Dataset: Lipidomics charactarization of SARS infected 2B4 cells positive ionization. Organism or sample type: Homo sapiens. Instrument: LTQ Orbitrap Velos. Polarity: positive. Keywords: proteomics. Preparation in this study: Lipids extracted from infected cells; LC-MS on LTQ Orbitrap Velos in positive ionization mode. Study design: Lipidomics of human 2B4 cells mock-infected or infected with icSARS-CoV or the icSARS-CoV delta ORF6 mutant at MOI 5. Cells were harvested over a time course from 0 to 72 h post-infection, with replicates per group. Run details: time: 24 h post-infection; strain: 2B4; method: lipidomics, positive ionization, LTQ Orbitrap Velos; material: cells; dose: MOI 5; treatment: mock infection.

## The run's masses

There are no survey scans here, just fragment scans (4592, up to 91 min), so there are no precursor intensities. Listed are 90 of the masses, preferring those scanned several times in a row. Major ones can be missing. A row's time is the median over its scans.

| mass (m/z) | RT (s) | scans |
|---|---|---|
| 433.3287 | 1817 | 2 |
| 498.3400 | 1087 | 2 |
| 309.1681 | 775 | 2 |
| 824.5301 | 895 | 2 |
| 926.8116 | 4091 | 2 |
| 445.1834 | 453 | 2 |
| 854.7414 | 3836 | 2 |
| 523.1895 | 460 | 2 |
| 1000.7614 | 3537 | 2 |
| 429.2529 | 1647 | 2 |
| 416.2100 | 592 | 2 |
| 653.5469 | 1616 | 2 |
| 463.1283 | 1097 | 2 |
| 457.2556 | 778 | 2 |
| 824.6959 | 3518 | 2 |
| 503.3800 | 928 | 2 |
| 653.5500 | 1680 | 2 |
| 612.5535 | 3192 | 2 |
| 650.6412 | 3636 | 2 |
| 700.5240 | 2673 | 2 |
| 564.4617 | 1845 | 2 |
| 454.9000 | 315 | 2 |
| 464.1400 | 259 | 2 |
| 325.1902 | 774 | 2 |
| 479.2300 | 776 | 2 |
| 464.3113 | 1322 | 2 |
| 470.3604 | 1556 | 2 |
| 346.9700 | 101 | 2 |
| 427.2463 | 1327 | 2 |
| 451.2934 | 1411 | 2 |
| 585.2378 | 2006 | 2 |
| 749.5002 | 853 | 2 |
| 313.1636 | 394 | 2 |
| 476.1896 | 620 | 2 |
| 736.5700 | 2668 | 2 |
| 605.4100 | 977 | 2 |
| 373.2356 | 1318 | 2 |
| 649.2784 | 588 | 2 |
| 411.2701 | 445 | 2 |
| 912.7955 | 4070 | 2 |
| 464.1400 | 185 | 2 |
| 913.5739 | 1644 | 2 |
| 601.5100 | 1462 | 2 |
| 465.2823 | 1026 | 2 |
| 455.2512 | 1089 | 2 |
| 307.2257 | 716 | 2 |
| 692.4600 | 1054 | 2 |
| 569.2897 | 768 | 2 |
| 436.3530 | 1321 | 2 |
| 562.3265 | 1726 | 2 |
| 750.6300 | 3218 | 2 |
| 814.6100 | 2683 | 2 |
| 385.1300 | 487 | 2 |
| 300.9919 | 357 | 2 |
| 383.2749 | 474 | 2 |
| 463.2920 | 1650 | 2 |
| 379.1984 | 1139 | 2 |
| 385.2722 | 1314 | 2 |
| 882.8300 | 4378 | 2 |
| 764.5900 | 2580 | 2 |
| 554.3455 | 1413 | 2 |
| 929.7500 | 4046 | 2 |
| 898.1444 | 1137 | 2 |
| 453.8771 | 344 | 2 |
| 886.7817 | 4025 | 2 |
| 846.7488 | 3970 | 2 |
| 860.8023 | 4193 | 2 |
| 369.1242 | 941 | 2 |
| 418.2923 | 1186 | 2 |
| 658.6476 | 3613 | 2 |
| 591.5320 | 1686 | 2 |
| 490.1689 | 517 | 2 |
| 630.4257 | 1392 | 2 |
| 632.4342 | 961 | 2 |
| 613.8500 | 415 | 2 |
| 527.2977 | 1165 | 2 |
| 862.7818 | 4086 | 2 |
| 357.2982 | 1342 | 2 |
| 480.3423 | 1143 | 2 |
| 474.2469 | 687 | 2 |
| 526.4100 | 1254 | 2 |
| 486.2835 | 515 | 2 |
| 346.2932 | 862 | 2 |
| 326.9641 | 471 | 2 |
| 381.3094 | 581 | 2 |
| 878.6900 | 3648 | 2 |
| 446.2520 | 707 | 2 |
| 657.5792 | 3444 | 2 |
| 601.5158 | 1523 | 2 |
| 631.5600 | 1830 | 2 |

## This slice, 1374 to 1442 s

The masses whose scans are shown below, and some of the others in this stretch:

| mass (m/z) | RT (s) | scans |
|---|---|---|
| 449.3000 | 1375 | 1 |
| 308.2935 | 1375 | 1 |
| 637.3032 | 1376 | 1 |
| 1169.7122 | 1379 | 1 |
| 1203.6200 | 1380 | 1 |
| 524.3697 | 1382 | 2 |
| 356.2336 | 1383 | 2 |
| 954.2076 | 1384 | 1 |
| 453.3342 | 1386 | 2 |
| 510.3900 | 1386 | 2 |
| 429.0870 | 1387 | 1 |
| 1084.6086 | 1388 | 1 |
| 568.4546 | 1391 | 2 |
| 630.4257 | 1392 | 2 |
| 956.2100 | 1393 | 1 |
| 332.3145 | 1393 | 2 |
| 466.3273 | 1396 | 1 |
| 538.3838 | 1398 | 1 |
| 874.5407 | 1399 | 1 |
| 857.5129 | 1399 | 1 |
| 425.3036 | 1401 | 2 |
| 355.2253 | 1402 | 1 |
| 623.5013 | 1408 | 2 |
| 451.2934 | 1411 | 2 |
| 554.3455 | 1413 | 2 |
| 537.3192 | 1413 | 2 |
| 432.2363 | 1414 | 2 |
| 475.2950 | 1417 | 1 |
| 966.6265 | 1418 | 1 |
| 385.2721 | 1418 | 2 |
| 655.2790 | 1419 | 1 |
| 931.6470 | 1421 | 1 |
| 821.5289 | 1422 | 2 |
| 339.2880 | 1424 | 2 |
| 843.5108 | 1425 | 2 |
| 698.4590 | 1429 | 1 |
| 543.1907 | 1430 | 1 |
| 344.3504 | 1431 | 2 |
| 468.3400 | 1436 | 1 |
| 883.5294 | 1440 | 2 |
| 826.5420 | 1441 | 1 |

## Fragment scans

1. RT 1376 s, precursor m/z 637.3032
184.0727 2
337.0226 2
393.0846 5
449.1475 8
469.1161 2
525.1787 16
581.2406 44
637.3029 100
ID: Tentative composition C33H51O8P2+. Estimated probability 0.61.
Structure candidates for C33H50O8P2 [M+H]+, most likely first: CC(C)(C)c1ccc(OP2(=O)OCC3(CO2)COP(=O)(Oc2ccc(C(C)(C)C)cc2C(C)(C)C)OC3)c(C(C)(C)C)c1 0.41; not listed 0.59
Fragment ions: 337.0226 C11H15O8P2+; 393.0846 C15H23O8P2+; 449.1475 C19H31O8P2+; 469.1161 C21H27O8P2+; 525.1787 C25H35O8P2+; 581.2406 C29H43O8P2+ (C4H8 lost); 637.3029 C33H51O8P2+ precursor

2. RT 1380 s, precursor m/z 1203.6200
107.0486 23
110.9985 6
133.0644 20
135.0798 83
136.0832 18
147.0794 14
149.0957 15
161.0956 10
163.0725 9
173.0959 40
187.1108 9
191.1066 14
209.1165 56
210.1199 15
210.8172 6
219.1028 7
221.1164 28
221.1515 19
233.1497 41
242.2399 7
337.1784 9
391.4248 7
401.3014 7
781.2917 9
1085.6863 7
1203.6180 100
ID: Small ions: 149.0957 C10H13O+, 135.0798 C9H11O+, 107.0486 C7H7O+.

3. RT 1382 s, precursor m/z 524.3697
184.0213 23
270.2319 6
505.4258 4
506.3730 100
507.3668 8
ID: The ion is C26H55NO7P+. A better scan would help confirm this. Much of the strong signal is not assigned to this ion.

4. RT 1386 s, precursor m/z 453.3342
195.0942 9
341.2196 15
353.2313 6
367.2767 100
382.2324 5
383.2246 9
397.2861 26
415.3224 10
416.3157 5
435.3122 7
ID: Tentative composition C30H45O3+. A better scan would help confirm this. Much of the strong signal is not assigned to this ion.

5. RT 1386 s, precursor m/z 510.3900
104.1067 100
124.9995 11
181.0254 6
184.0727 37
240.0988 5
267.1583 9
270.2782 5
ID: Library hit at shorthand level: LPC O-18:0 | C26H56NO6P | [M+H]+. The spectrum gives chain length, not branching or attachment site. (ether lysophosphatidylcholine).
Fragment ions: 104.1067 C5H14NO+; 124.9995 C2H6O4P+; 181.0254 C5H10O5P+; 184.0727 C5H15NO4P+; 240.0988 C8H19NO5P+

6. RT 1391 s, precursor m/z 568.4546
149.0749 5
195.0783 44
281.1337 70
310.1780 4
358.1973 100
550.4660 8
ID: Tentative composition C33H62NO6+. A better scan would help confirm this.

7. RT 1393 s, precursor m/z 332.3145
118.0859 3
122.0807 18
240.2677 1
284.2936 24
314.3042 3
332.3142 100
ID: Tentative composition C19H42NO3+. Estimated probability 0.62.
Fragment ions: 118.0859 C5H12NO2+; 122.0807 C4H12NO3+; 240.2677 C16H34N+ (C3H8O3 lost); 284.2936 C18H38NO+ (CH4O2 lost); 314.3042 C19H40NO2+ (H2O lost); 332.3142 C19H42NO3+ precursor

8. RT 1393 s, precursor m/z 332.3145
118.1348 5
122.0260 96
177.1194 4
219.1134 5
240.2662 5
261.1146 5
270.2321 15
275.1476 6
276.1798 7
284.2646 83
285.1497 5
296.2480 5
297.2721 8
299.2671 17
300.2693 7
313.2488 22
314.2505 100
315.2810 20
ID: Tentative composition C19H42NO3+. A better scan would help confirm this. Much of the strong signal is not assigned to this ion.

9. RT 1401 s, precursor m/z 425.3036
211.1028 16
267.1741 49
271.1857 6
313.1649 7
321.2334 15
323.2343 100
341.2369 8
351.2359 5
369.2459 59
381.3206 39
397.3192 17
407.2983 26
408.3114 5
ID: Tentative composition C28H41O3+.

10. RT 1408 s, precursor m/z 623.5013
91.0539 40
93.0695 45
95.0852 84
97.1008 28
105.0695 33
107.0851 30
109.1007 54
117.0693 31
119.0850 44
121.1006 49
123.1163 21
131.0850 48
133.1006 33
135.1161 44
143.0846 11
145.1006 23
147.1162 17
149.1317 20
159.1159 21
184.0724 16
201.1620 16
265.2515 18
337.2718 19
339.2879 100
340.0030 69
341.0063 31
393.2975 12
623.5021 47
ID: Likely formula C41H68O5 ([M+H-H2O]+, ion C41H67O4+). Estimated probability 0.95. Likely class: Glycerolipids.
Fragment ions: 91.0539 C7H7+; 93.0695 C7H9+; 95.0852 C7H11+; 97.1008 C7H13+; 105.0695 C8H9+; 107.0851 C8H11+; 109.1007 C8H13+; 117.0693 C9H9+; 119.0850 C9H11+; 121.1006 C9H13+; 123.1163 C9H15+; 131.0850 C10H11+; 133.1006 C10H13+; 135.1161 C10H15+; 143.0846 C11H11+; 145.1006 C11H13+; 147.1162 C11H15+; 149.1317 C11H17+; 159.1159 C12H15+; 201.1620 C15H21+; 265.2515 C18H33O+; 337.2718 C21H37O3+; 339.2879 C21H39O3+; 393.2975 C24H41O4+; 623.5021 C41H67O4+ precursor

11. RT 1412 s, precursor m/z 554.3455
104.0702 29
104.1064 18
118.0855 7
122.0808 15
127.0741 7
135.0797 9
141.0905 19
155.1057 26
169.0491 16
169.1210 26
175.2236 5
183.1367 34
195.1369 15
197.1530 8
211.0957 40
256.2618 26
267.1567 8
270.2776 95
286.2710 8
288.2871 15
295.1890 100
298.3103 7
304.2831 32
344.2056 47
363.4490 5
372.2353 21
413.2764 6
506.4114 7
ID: Ranked ion formulas (unconfirmed): C33H48NO6+ 0.79. Assuming C33H48NO6+: fragment formulas: 372.2353 C19H34NO6+, 344.2056 C17H30NO6+, 304.2831 C17H38NO3+, 298.3103 C19H40NO+, 295.1890 C17H27O4+, 270.2776 C17H36NO+, 256.2618 C16H34NO+, 211.0957 C11H15O4+, 197.1530 C12H21O2+, 195.1369 C12H19O2+, 183.1367 C11H19O2+, 169.1210 C10H17O2+, 169.0491 C8H9O4+, 155.1057 C9H15O2+, 141.0905 C8H13O2+, 135.0797 C9H11O+, 127.0741 C7H11O2+, 122.0808 C4H12NO3+, 118.0855 C5H12NO2+, 104.1064 C5H14NO+, 104.0702 C4H10NO2+.

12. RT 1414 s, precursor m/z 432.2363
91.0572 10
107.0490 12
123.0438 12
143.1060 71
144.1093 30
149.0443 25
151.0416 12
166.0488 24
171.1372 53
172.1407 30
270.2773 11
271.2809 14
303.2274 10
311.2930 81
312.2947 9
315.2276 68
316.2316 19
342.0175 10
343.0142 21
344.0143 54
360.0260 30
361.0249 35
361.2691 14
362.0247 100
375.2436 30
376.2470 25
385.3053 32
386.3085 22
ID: Small ions: 143.1060 C8H15O2+, 123.0438 C7H7O2+, 107.0490 C7H7O+.

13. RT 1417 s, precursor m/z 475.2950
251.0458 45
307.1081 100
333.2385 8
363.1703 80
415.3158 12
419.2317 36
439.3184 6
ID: Likely formula C28H43O4P ([M+H]+, ion C28H44O4P+). Estimated probability 0.98. Likely class: Organic phosphoric acids and derivatives.
Structure candidates for C28H43O4P [M+H]+, most likely first: bis(2,4-ditert-butylphenyl) hydrogen phosphate, CC(C)(C)c1ccc(OP(=O)(O)Oc2ccc(C(C)(C)C)cc2C(C)(C)C)c(C(C)(C)C)c1 0.35; not listed 0.65
Fragment ions: 251.0458 C12H12O4P+; 307.1081 C16H20O4P+; 363.1703 C20H28O4P+; 419.2317 C24H36O4P+ (C4H8 lost)

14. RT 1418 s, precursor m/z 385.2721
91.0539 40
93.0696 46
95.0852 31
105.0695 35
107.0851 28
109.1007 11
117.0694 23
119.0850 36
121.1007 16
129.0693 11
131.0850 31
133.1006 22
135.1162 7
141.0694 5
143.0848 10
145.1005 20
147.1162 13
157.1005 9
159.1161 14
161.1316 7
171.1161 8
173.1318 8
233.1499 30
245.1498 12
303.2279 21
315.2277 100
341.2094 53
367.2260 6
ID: The ion is C25H37O3+. Estimated probability 0.94.
Fragment ions: 91.0539 C7H7+; 93.0696 C7H9+; 95.0852 C7H11+; 105.0695 C8H9+; 107.0851 C8H11+; 109.1007 C8H13+; 117.0694 C9H9+; 119.0850 C9H11+; 121.1007 C9H13+; 129.0693 C10H9+; 131.0850 C10H11+; 133.1006 C10H13+; 135.1162 C10H15+; 141.0694 C11H9+; 143.0848 C11H11+; 145.1005 C11H13+; 147.1162 C11H15+; 157.1005 C12H13+; 159.1161 C12H15+; 161.1316 C12H17+; 171.1161 C13H15+; 173.1318 C13H17+; 341.2094 C22H29O3+ (C3H8 lost)

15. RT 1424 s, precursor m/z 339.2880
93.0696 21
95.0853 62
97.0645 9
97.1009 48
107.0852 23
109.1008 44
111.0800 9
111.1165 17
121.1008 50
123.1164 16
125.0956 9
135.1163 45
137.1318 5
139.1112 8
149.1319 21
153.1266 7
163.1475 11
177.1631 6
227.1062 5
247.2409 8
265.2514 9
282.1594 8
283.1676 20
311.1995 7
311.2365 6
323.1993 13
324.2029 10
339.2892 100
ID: The ion is C21H39O3+. Estimated probability 1.00.
Fragment ions: 93.0696 C7H9+; 95.0853 C7H11+; 97.0645 C6H9O+; 97.1009 C7H13+; 107.0852 C8H11+; 109.1008 C8H13+; 111.0800 C7H11O+; 111.1165 C8H15+; 121.1008 C9H13+; 123.1164 C9H15+; 125.0956 C8H13O+; 135.1163 C10H15+; 137.1318 C10H17+; 139.1112 C9H15O+; 149.1319 C11H17+; 153.1266 C10H17O+; 163.1475 C12H19+; 177.1631 C13H21+; 247.2409 C18H31+ (C3H8O3 lost); 265.2514 C18H33O+ (C3H6O2 lost); 339.2892 C21H39O3+ precursor

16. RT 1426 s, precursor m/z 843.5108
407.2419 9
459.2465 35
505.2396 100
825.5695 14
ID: Tentative composition C46H77NaO10P+. A better scan would help confirm this.

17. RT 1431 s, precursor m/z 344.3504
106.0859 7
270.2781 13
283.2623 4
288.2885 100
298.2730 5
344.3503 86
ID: The ion is C21H46NO2+. Estimated probability 0.97.
Fragment ions: 270.2781 C17H36NO+ (C4H10O lost); 288.2885 C17H38NO2+ (C4H8 lost); 344.3503 C21H46NO2+ precursor

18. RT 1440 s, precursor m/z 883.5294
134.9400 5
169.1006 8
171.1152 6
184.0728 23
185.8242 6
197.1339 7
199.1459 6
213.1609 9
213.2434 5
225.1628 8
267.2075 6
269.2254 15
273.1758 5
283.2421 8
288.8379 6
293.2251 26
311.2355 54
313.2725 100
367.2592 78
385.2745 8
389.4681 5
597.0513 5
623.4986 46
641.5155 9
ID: Lipid PI 38:6 (C47H79O13P, [M+H]+); chains and positions are not fixed. Estimated probability 0.95.
Fragment ions: 169.1006 C13H13+; 171.1152 C13H15+; 225.1628 C17H21+; 267.2075 C13H32O3P+; 269.2254 C20H29+; 283.2421 C21H31+; 293.2251 C22H29+; 311.2355 C22H31O+; 313.2725 C19H37O3+; 367.2592 C18H40O5P+

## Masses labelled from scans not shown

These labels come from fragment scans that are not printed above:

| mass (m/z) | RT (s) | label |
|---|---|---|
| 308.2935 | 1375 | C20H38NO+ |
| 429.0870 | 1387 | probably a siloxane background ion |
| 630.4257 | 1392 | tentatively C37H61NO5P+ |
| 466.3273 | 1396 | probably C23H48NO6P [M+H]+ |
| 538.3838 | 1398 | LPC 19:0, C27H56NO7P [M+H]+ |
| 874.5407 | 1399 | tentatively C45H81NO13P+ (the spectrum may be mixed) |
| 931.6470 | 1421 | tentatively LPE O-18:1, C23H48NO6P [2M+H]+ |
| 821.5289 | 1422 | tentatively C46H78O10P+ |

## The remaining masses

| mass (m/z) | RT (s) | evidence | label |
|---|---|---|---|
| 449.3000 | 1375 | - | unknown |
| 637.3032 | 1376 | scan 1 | tentatively C33H51O8P2+ |
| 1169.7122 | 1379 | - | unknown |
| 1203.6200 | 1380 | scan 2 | unknown |
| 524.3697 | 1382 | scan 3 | probably C26H55NO7P+ (the spectrum may be mixed) |
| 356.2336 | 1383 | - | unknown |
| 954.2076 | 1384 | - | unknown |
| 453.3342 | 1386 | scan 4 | tentatively C30H45O3+ (the spectrum may be mixed) |
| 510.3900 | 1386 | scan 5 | putatively LPC O-18:0, C26H56NO6P [M+H]+ |
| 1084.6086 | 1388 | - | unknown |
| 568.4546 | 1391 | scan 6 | tentatively C33H62NO6+ |
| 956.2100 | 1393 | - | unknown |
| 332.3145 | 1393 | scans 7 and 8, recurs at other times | tentatively C19H42NO3+ (perhaps background, or a peak's tail) |
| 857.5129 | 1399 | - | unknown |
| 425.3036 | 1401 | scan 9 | tentatively C28H41O3+ |
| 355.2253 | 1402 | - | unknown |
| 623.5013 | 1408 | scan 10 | probably C41H68O5 [M+H-H2O]+ |
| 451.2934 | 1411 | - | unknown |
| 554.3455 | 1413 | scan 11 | unknown |
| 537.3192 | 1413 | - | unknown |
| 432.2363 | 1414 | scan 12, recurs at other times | unknown (perhaps background, or a peak's tail) |
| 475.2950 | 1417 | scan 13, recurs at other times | probably C28H43O4P [M+H]+ (perhaps background, or a peak's tail) |
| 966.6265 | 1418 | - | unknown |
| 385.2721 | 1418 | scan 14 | C25H37O3+ |
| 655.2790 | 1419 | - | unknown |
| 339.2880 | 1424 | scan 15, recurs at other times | C21H39O3+ (perhaps background, or a peak's tail) |
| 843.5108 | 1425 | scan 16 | tentatively C46H77NaO10P+ |
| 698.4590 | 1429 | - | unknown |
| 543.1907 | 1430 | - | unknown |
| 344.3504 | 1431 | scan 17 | C21H46NO2+ |
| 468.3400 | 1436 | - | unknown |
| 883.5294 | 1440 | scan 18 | PI 38:6, C47H79O13P [M+H]+ |
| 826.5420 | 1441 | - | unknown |